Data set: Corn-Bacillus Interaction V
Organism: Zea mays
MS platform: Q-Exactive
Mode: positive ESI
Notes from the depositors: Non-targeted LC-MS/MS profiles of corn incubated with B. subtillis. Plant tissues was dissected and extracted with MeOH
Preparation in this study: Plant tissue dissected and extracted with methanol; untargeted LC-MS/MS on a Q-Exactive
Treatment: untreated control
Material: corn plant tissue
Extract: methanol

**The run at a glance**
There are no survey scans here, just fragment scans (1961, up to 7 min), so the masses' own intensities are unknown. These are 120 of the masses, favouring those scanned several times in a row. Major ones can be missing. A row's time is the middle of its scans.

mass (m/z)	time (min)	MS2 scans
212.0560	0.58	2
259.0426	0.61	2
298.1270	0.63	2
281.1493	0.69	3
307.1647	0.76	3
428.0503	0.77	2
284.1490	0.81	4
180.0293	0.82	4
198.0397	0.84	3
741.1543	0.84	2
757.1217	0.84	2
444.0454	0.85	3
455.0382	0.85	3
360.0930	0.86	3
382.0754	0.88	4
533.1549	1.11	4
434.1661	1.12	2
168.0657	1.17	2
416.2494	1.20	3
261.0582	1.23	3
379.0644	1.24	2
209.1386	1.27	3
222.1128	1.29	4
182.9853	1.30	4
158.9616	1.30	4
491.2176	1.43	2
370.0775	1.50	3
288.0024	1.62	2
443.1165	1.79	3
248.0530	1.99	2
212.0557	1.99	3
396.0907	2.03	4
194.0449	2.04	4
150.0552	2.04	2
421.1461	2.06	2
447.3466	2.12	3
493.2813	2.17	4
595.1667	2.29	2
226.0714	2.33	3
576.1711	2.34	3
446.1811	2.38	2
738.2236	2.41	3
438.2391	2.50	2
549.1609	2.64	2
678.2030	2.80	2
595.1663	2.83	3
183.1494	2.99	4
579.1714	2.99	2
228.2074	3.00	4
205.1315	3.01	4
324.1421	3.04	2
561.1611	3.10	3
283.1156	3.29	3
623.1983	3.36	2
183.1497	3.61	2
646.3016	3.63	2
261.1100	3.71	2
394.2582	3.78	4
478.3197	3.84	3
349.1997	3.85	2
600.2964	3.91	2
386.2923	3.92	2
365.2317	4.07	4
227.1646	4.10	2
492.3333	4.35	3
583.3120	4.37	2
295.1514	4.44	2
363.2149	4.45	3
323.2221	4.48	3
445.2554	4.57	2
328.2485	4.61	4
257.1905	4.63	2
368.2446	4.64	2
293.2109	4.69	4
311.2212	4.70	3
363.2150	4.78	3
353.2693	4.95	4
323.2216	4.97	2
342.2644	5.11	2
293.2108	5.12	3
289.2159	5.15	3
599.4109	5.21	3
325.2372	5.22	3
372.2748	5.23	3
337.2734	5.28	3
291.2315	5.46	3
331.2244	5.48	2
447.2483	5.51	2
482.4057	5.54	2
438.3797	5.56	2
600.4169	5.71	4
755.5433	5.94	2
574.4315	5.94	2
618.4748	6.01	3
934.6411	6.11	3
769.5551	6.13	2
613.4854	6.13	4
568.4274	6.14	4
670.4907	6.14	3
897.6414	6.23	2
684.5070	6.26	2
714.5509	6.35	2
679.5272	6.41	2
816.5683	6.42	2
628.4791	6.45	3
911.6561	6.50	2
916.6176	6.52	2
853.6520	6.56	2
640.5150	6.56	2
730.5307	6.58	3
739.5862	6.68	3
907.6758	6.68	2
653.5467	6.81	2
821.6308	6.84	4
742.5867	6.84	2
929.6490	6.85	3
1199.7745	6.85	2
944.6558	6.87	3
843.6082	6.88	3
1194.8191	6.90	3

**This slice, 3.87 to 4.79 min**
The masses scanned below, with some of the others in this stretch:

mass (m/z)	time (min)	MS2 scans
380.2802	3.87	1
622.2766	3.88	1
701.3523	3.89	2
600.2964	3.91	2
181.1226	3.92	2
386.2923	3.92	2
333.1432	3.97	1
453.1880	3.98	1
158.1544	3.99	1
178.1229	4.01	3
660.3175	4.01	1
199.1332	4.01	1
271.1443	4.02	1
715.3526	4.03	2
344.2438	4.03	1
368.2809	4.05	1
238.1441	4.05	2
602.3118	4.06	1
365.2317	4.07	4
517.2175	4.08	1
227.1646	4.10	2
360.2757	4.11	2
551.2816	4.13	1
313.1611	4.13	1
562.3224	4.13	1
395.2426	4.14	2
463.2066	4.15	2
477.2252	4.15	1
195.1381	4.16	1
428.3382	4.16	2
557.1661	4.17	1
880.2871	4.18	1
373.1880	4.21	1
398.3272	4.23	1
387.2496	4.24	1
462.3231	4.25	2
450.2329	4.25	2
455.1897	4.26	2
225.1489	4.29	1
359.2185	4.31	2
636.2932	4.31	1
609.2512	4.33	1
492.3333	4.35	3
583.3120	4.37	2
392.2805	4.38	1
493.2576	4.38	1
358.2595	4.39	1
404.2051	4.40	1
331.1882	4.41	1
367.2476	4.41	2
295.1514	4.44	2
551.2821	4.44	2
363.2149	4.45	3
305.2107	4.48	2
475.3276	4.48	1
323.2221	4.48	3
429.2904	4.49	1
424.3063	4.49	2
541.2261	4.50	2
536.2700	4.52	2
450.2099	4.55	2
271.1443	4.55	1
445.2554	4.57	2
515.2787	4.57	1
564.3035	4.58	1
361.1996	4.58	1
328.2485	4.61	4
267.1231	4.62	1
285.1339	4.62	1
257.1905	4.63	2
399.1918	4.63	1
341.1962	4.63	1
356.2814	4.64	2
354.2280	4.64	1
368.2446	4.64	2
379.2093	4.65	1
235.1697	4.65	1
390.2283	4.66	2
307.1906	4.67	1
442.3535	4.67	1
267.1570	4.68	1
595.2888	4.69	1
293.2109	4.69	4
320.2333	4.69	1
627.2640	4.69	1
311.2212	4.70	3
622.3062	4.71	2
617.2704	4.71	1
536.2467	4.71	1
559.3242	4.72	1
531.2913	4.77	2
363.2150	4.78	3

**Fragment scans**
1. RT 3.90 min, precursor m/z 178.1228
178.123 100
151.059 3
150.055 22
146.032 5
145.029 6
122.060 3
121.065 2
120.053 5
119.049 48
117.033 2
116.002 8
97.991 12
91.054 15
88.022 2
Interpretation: The ion is C11H16NO+.
Peaks:
  m/z 178.123 precursor
  m/z 122.060 C7H8NO+ loss of C4H8
  m/z 119.049 C8H7O+ loss of C3H9N
  m/z 91.054 C7H7+ loss of C4H9NO

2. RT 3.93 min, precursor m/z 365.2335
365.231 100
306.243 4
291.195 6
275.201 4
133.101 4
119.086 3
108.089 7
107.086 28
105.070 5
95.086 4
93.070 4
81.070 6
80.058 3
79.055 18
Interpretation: Best ion formula, uncertain: C21H33O5+.
Peaks:
  m/z 365.231 precursor
  m/z 291.195 C18H27O3+ loss of C3H6O2
  m/z 275.201 C18H27O2+ loss of C3H6O3
  m/z 133.101 C10H13+
  m/z 119.086 C9H11+
  m/z 107.086 C8H11+
  m/z 105.070 C8H9+
  m/z 95.086 C7H11+
  m/z 93.070 C7H9+
  m/z 81.070 C6H9+
  m/z 79.055 C6H7+

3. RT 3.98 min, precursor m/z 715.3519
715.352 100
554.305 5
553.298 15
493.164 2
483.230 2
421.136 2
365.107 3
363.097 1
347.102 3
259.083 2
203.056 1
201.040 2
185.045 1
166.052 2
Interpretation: Ion C33H56NaO15+, likely [M+Na]+ of C33H56O15; structure open. This scan alone may not settle the call.
Peaks:
  m/z 715.352 precursor
  m/z 554.305 C27H47NaO10+•
  m/z 553.298 C27H46NaO10+
  m/z 421.136 C17H25O12+
  m/z 259.083 C11H15O7+
  m/z 203.056 C8H11O6+
  m/z 201.040 C8H9O6+
  m/z 185.045 C8H9O5+

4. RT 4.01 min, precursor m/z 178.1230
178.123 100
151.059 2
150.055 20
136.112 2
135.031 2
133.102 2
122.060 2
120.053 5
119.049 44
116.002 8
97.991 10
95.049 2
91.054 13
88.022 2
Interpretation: The ion is C11H16NO+.
Peaks:
  m/z 178.123 precursor
  m/z 122.060 C7H8NO+ loss of C4H8
  m/z 119.049 C8H7O+ loss of C3H9N
  m/z 95.049 C6H7O+ loss of C5H9N
  m/z 91.054 C7H7+ loss of C4H9NO

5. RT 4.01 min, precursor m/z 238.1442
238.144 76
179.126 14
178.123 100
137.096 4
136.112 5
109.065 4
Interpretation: Ion C13H20NO3+, likely [M+H]+ of C13H19NO3; structure open.
Peaks:
  m/z 238.144 precursor
  m/z 178.123 C11H16NO+ loss of C2H4O2
  m/z 136.112 C9H14N+
  m/z 109.065 C7H9O+

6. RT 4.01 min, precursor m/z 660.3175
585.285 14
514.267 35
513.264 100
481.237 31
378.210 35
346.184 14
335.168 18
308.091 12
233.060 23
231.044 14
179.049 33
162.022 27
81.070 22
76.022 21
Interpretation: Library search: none. No confident formula. Mass differences fit C2H5NO2 to 585.285. Small ions: 81.070 C6H9+.

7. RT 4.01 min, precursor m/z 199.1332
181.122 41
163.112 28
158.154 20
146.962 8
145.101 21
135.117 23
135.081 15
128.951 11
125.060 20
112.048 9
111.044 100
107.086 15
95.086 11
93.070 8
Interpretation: The ion is C11H19O3+.
Peaks:
  m/z 181.122 C11H17O2+ loss of H2O
  m/z 163.112 C11H15O+ loss of 2 H2O
  m/z 145.101 C11H13+ loss of 3 H2O
  m/z 135.117 C10H15+ loss of CH2O2 + H2O
  m/z 135.081 C9H11O+
  m/z 125.060 C7H9O2+ loss of C4H10O
  m/z 111.044 C6H7O2+ loss of C5H12O
  m/z 107.086 C8H11+ loss of C3H8O3
  m/z 95.086 C7H11+
  m/z 93.070 C7H9+

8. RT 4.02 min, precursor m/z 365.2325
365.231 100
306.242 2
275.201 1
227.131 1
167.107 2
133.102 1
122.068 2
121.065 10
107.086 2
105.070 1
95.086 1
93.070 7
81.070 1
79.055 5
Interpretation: The ion is C21H33O5+.
Peaks:
  m/z 365.231 precursor
  m/z 275.201 C18H27O2+ loss of C3H6O3
  m/z 167.107 C10H15O2+
  m/z 133.102 C10H13+
  m/z 121.065 C8H9O+
  m/z 107.086 C8H11+
  m/z 105.070 C8H9+
  m/z 95.086 C7H11+
  m/z 93.070 C7H9+
  m/z 81.070 C6H9+
  m/z 79.055 C6H7+
Structure candidates for C21H32O5 [M+H]+, most likely first:
  Tetrahydrocortisone, CC12CCC(O)CC1CCC1C2C(=O)CC2(C)C1CCC2(O)C(=O)CO, p=14%
  not listed, p=86%

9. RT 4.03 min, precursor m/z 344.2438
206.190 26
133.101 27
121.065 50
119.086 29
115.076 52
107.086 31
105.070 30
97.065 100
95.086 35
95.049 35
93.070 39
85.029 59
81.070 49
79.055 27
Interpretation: The ion is C18H34NO5+.
Peaks:
  m/z 206.190 C14H24N+
  m/z 133.101 C10H13+
  m/z 121.065 C8H9O+
  m/z 119.086 C9H11+
  m/z 115.076 C6H11O2+
  m/z 107.086 C8H11+
  m/z 105.070 C8H9+
  m/z 97.065 C6H9O+
  m/z 95.086 C7H11+
  m/z 95.049 C6H7O+
  m/z 93.070 C7H9+
  m/z 85.029 C4H5O2+
  m/z 81.070 C6H9+
  m/z 79.055 C6H7+

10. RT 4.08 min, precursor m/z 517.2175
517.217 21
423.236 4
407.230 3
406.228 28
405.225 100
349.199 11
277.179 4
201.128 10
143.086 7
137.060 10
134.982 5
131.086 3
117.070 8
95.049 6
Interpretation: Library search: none. No confident formula. Small ions: 143.086 C11H11+, 117.070 C9H9+.

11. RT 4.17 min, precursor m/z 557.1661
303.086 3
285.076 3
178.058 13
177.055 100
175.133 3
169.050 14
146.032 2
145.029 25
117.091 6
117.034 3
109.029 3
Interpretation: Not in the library, but it fragments like 4,5-Diferuloylquinic acid (COc1cc(C=CC(=O)OC2CC(O)(C(=O)O)CC(O)C2OC(=O)C=Cc2ccc(O)c(OC)c2)ccc1O) offset by +12.0000 = +C. Ion C28H29O12+, neutral C28H28O12. Treat the relationship as a lead only.
Peaks:
  m/z 177.055 C10H9O3+
  m/z 145.029 C9H5O2+
  m/z 117.034 C8H5O+

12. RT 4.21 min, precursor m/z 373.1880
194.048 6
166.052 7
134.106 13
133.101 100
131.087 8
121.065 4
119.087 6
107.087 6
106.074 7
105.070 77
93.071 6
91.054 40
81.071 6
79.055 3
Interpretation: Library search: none. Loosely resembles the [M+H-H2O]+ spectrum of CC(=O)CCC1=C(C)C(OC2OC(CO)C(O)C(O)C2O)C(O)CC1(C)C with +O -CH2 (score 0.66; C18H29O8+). No confident formula. Small ions: 133.101 C10H13+, 105.070 C8H9+, 93.071 C7H9+, 91.054 C7H7+, 81.071 C6H9+. Often a marker: 91.054 (benzyl or tropylium); isomers are possible.

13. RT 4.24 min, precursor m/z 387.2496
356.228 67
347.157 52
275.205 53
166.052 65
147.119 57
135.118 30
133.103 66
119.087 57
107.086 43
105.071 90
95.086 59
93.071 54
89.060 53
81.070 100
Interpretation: Best ion formula, uncertain: C22H36NaO4+. This ion alone may not settle the call.

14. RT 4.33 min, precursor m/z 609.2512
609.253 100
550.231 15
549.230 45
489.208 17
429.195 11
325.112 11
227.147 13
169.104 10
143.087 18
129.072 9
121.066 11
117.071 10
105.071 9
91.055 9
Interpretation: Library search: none. No confident formula. Mass differences fit C2H4O2 to 549.230. Small ions: 91.055 C7H7+. Often a marker: 91.055 (benzyl or tropylium); isomers are possible.

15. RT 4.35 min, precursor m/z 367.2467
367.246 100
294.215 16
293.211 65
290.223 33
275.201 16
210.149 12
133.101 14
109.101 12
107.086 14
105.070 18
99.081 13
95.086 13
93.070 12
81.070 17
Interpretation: Best ion formula, uncertain: C21H35O5+.
Peaks:
  m/z 367.246 precursor
  m/z 293.211 C18H29O3+ loss of C3H6O2
  m/z 290.223 C19H30O2+•
  m/z 275.201 C18H27O2+ loss of C3H8O3
  m/z 133.101 C10H13+
  m/z 109.101 C8H13+
  m/z 107.086 C8H11+
  m/z 105.070 C8H9+
  m/z 99.081 C6H11O+
  m/z 95.086 C7H11+
  m/z 93.070 C7H9+
  m/z 81.070 C6H9+

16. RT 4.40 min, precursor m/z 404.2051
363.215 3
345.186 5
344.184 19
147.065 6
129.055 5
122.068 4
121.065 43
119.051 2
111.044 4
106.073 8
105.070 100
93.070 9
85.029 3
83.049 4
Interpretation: Ion C22H30NO6+, likely [M+NH4]+ of C22H26O6; structure open.
Peaks:
  m/z 344.184 C20H26NO4+ loss of C2H4O2
  m/z 147.065 C6H11O4+
  m/z 129.055 C6H9O3+
  m/z 121.065 C8H9O+
  m/z 105.070 C8H9+
  m/z 93.070 C7H9+
Structure candidates for C22H26O6 [M+NH4]+, most likely first:
  Cc1ccc(C2OC3COC(c4ccc(C)cc4)OC3C(C(O)CO)O2)cc1, p=47%
  Cc1ccc(C2OCC(C(O)C(O)C3COC(c4ccc(C)cc4)O3)O2)cc1, p=9%
  Cc1ccccc1C1OC2COC(c3ccccc3C)OC2C(C(O)CO)O1, p=4%
  Cc1ccc(C2OCC(C3OC(c4ccc(C)cc4)OC3C(O)CO)O2)cc1, p=3%
  not listed, p=37%

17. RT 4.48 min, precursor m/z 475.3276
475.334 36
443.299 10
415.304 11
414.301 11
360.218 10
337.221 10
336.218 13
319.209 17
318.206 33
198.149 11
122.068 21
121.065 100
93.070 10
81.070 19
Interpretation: Best ion formula, uncertain: C26H43N4O4+.
Peaks:
  m/z 360.218 C21H30NO4+
  m/z 336.218 C19H30NO4+
  m/z 318.206 C19H28NO3+
  m/z 198.149 C11H20NO2+
  m/z 121.065 C8H9O+
  m/z 93.070 C7H9+
  m/z 81.070 C6H9+

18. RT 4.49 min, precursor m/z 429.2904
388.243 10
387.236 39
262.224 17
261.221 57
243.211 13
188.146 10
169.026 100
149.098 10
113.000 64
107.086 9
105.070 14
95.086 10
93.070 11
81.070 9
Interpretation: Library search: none. No confident formula. Small ions: 107.086 C8H11+, 105.070 C8H9+, 95.086 C7H11+, 93.070 C7H9+, 81.070 C6H9+.

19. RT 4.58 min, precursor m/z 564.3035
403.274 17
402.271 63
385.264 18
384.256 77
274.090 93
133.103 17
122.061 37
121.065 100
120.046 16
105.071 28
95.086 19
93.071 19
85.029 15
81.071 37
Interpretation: Best ion formula, uncertain: C26H46NO12+.
Peaks:
  m/z 385.264 C24H35NO3+•
  m/z 384.256 C24H34NO3+
  m/z 121.065 C8H9O+
  m/z 105.071 C8H9+
  m/z 95.086 C7H11+
  m/z 93.071 C7H9+
  m/z 85.029 C4H5O2+
  m/z 81.071 C6H9+

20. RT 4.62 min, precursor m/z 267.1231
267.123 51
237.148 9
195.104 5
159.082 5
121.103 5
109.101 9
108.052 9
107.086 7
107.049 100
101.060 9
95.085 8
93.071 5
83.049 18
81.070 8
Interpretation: The ion is C14H19O5+.
Peaks:
  m/z 267.123 precursor
  m/z 109.101 C8H13+
  m/z 107.086 C8H11+
  m/z 107.049 C7H7O+
  m/z 101.060 C5H9O2+
  m/z 95.085 C7H11+
  m/z 93.071 C7H9+
  m/z 83.049 C5H7O+
  m/z 81.070 C6H9+

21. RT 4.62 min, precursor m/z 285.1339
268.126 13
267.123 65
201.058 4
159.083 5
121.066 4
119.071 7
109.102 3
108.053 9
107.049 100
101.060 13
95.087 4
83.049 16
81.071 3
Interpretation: Ion C14H21O6+, likely [M+H]+ of C14H20O6; structure open. Likely class: Fatty Acyls.
Peaks:
  m/z 267.123 C14H19O5+ loss of H2O
  m/z 119.071 C5H11O3+
  m/z 107.049 C7H7O+
  m/z 101.060 C5H9O2+
  m/z 83.049 C5H7O+
Structure candidates for C14H20O6 [M+H]+, most likely first:
  O=C(CCc1ccc(O)cc1)OCC(CO)(CO)CO (in silico), p=18%
  not listed, p=82%

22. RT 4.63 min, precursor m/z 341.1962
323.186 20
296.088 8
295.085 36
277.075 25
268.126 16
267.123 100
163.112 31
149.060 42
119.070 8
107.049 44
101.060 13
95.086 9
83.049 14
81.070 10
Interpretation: Ion C18H29O6+, likely [M+H]+ of C18H28O6; structure open. Likely class: Benzene and substituted derivatives.
Peaks:
  m/z 323.186 C18H27O5+ loss of H2O
  m/z 267.123 C14H19O5+ loss of C4H10O
  m/z 163.112 C11H15O+
  m/z 149.060 C9H9O2+
  m/z 119.070 C5H11O3+
  m/z 107.049 C7H7O+
  m/z 101.060 C5H9O2+
  m/z 95.086 C7H11+
  m/z 83.049 C5H7O+
  m/z 81.070 C6H9+
Structure candidates for C18H28O6 [M+H]+, most likely first:
  CC(C)(C)c1cc(CCC(=O)OCC(CO)(CO)CO)ccc1O (in silico), p=21%
  not listed, p=79%

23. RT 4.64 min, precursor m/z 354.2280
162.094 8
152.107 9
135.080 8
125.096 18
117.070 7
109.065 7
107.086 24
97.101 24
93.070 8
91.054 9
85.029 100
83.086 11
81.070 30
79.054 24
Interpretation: The ion is C19H32NO5+.
Peaks:
  m/z 152.107 C9H14NO+
  m/z 135.080 C9H11O+
  m/z 125.096 C8H13O+
  m/z 117.070 C9H9+
  m/z 109.065 C7H9O+
  m/z 107.086 C8H11+
  m/z 97.101 C7H13+
  m/z 93.070 C7H9+
  m/z 91.054 C7H7+
  m/z 85.029 C4H5O2+
  m/z 83.086 C6H11+
  m/z 81.070 C6H9+
  m/z 79.054 C6H7+

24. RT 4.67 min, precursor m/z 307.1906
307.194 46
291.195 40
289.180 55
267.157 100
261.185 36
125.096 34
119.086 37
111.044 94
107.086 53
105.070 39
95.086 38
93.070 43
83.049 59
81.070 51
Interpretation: The ion is C18H27O4+.
Peaks:
  m/z 307.194 precursor
  m/z 289.180 C18H25O3+ loss of H2O
  m/z 261.185 C17H25O2+ loss of CH2O2
  m/z 125.096 C8H13O+
  m/z 119.086 C9H11+
  m/z 111.044 C6H7O2+
  m/z 107.086 C8H11+
  m/z 105.070 C8H9+
  m/z 95.086 C7H11+
  m/z 93.070 C7H9+
  m/z 83.049 C5H7O+
  m/z 81.070 C6H9+

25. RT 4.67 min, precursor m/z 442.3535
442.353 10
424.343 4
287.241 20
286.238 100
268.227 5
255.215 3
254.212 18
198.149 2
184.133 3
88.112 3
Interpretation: Best ion formula, uncertain: C25H48NO5+.
Peaks:
  m/z 442.353 precursor
  m/z 424.343 C25H46NO4+ loss of H2O
  m/z 286.238 C16H32NO3+
  m/z 268.227 C16H30NO2+
  m/z 254.212 C15H28NO2+

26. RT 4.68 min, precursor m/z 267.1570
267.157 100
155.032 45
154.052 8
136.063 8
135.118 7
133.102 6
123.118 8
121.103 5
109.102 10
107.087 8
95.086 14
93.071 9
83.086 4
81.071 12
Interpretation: Ion C13H24NaO4+, likely [M+Na]+ of C13H24O4; structure open. This scan alone may not settle the call.
Peaks:
  m/z 267.157 precursor
  m/z 155.032 C5H8NaO4+
  m/z 133.102 C10H13+
  m/z 95.086 C7H11+
  m/z 93.071 C7H9+
  m/z 83.086 C6H11+
  m/z 81.071 C6H9+

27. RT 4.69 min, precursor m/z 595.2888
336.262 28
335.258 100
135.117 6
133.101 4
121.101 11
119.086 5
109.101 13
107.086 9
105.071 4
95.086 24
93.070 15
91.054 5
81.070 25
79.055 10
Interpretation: Likely the lipid LPI 18:3 (C27H47O12P, [M+H]+).
Peaks:
  m/z 335.258 C21H35O3+
  m/z 135.117 C10H15+
  m/z 133.101 C10H13+
  m/z 121.101 C9H13+
  m/z 119.086 C9H11+
  m/z 109.101 C8H13+
  m/z 107.086 C8H11+
  m/z 95.086 C7H11+
  m/z 93.070 C7H9+
  m/z 91.054 C7H7+
  m/z 81.070 C6H9+
  m/z 79.055 C6H7+

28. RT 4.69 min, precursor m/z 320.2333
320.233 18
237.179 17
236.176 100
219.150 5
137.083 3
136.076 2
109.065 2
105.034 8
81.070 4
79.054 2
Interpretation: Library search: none. Tentative formulas, best first: C18H30N3O2+, score 0.18.

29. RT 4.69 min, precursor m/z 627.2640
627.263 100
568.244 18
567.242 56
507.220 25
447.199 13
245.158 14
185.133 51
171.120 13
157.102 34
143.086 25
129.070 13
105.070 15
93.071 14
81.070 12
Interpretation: Best ion formula, uncertain: C28H44NaO14+. This ion alone may not settle the call.
Peaks:
  m/z 627.263 precursor
  m/z 567.242 C26H40NaO12+ loss of C2H4O2
  m/z 447.199 C22H32NaO8+
  m/z 185.133 C14H17+
  m/z 157.102 C12H13+
  m/z 143.086 C11H11+
  m/z 129.070 C10H9+
  m/z 105.070 C8H9+
  m/z 81.070 C6H9+

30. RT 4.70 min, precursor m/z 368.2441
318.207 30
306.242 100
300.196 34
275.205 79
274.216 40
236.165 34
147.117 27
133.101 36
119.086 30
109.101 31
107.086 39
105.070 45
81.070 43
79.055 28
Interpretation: Best ion formula, uncertain: C20H34NO5+.
Peaks:
  m/z 318.207 C19H28NO3+
  m/z 306.242 C19H32NO2+ loss of CH2O3
  m/z 300.196 C19H26NO2+
  m/z 274.216 C18H28NO+ loss of C2H6O4
  m/z 236.165 C14H22NO2+
  m/z 147.117 C11H15+
  m/z 133.101 C10H13+
  m/z 119.086 C9H11+
  m/z 109.101 C8H13+
  m/z 107.086 C8H11+
  m/z 105.070 C8H9+
  m/z 81.070 C6H9+
  m/z 79.055 C6H7+

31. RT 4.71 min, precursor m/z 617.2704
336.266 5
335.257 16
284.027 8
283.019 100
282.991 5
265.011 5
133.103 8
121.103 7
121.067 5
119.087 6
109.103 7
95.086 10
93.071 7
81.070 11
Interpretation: Comes out with scan 27, and together they fit one molecule, C27H47O12P, as [M+H]+ there and [M+Na]+ here. A weak lead: LPI 18:3, C27H47O12P, [M+Na]+.
Peaks:
  m/z 283.019 C6H13NaO9P+
  m/z 95.086 C7H11+
  m/z 93.071 C7H9+
  m/z 81.070 C6H9+

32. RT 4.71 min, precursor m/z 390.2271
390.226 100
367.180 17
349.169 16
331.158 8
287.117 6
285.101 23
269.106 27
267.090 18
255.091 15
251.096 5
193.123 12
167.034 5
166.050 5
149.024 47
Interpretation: Best ion formula, uncertain: C20H33NNaO5+. This ion alone may not settle the call.

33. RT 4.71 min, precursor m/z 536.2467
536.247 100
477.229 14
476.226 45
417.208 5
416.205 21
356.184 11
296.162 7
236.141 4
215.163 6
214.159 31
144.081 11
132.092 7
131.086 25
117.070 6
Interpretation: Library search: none. No confident formula. Mass differences fit C2H4O2 to 476.226, C6H12O6 to 356.184. Small ions: 144.081 C10H10N+, 131.086 C10H11+, 117.070 C9H9+.

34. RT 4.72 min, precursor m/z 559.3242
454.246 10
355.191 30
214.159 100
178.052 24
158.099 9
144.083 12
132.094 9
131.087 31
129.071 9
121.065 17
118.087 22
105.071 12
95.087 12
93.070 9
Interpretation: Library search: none. No confident formula. Small ions: 129.071 C10H9+, 121.065 C8H9O+, 118.087 C5H12NO2+, 105.071 C8H9+, 95.087 C7H11+, 93.070 C7H9+.

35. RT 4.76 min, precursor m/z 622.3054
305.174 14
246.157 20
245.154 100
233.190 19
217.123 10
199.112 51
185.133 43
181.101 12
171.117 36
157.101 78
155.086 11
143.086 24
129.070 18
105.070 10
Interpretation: Best ion formula, uncertain: C28H48NO14+. This scan alone may not settle the call.
Peaks:
  m/z 305.174 C18H25O4+
  m/z 245.154 C16H21O2+
  m/z 233.190 C16H25O+
  m/z 217.123 C14H17O2+
  m/z 199.112 C14H15O+
  m/z 185.133 C14H17+
  m/z 181.101 C14H13+
  m/z 171.117 C13H15+
  m/z 157.101 C12H13+
  m/z 155.086 C12H11+
  m/z 143.086 C11H11+
  m/z 129.070 C10H9+
  m/z 105.070 C8H9+

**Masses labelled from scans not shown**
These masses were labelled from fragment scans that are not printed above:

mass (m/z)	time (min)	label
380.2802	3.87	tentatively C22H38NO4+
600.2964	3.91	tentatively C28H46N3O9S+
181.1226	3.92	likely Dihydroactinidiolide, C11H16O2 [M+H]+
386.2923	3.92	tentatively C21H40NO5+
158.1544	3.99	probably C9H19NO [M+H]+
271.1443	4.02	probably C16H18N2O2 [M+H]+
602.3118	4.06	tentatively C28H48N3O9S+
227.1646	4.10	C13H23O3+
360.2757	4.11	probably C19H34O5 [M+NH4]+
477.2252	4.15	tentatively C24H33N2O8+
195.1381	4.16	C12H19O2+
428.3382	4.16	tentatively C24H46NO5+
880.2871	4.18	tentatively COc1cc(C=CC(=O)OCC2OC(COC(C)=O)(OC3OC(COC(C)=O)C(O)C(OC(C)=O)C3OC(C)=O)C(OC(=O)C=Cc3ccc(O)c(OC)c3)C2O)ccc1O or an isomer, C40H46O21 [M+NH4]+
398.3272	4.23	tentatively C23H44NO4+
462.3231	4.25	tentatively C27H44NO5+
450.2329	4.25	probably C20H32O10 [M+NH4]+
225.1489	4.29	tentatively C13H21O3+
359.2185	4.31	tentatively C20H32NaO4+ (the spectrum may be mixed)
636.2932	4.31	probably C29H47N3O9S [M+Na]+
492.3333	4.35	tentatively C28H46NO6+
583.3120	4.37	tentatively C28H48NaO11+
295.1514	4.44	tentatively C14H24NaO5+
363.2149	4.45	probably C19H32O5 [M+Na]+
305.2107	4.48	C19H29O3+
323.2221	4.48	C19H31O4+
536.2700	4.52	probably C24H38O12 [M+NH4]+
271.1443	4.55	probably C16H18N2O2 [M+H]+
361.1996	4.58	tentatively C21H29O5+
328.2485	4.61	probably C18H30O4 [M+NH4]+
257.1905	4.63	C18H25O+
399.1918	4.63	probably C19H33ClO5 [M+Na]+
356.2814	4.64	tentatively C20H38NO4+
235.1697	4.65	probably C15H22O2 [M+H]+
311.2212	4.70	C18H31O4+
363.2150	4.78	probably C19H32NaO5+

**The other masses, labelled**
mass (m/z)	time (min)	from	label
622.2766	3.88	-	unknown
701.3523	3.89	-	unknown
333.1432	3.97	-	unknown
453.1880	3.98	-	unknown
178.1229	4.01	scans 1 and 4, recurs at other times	C11H16NO+ (perhaps background, or a peak's tail)
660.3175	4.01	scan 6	unknown
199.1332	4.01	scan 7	C11H19O3+
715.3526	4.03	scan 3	probably C33H56O15 [M+Na]+
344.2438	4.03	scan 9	C18H34NO5+
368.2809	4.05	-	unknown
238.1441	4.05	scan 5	probably C13H19NO3 [M+H]+
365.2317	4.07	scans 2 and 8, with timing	tentatively C21H33O5+, though it may just be [M+Na]+ of the molecule that gives 360.2757 (C19H34O5)
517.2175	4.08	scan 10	unknown
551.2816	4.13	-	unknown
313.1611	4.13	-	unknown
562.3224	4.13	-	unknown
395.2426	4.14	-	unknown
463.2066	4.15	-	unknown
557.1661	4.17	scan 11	C28H29O12+
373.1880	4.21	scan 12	unknown
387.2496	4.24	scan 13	tentatively C22H36NaO4+
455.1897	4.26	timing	probably [M+Na]+ of the molecule that gives 450.2329 (C20H32O10)
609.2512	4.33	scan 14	unknown
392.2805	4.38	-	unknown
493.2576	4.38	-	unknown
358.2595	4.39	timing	probably [M+NH4]+ of the molecule that gives 363.2149 (C19H32O5)
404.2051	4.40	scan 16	probably C22H26O6 [M+NH4]+
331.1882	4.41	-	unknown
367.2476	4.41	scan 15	tentatively C21H35O5+
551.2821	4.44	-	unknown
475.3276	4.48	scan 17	tentatively C26H43N4O4+
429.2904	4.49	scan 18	unknown
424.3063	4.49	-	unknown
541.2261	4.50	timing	probably [M+Na]+ of the molecule that gives 536.2700 (C24H38O12)
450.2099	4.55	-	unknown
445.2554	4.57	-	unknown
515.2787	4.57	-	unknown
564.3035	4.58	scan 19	tentatively C26H46NO12+
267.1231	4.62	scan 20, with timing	probably [M+H-H2O]+ of the molecule that gives 285.1339 (C14H20O6)
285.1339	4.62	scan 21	probably C14H20O6 [M+H]+
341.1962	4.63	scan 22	probably C18H28O6 [M+H]+
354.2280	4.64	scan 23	C19H32NO5+
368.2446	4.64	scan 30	tentatively C20H34NO5+
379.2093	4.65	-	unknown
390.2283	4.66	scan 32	tentatively C20H33NNaO5+
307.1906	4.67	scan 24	C18H27O4+
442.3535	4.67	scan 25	tentatively C25H48NO5+
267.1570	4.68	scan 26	probably C13H24O4 [M+Na]+
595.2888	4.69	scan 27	likely LPI 18:3, C27H47O12P [M+H]+
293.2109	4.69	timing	probably [M+H-H2O]+ of the molecule that gives 328.2485 (C18H30O4)
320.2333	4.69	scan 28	unknown
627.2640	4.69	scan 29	tentatively C28H44NaO14+
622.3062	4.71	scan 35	tentatively C28H48NO14+
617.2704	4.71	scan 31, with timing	probably [M+Na]+ of the molecule that gives 595.2888 (likely LPI 18:3)
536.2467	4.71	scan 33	unknown
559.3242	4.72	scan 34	unknown
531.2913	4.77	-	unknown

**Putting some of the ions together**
- At 4.25 min, 2 masses probably come from one molecule, C20H32O10: 450.2329 [M+NH4]+ and 455.1897 [M+Na]+.
- At 4.45 min, 2 masses probably come from one molecule, C19H32O5: 363.2149 [M+Na]+ and 358.2595 [M+NH4]+.
- At 4.52 min, 2 masses probably come from one molecule, C24H38O12: 536.2700 [M+NH4]+ and 541.2261 [M+Na]+.
- At 4.61 min, 2 masses probably come from one molecule, C18H30O4: 328.2485 [M+NH4]+ and 293.2109 [M+H-H2O]+.
- At 4.62 min, 2 masses probably come from one molecule, C14H20O6: 285.1339 [M+H]+ and 267.1231 [M+H-H2O]+.
- At 4.69 min, 2 masses probably come from one molecule, likely LPI 18:3 (C27H47O12P): 595.2888 [M+H]+ and 617.2704 [M+Na]+.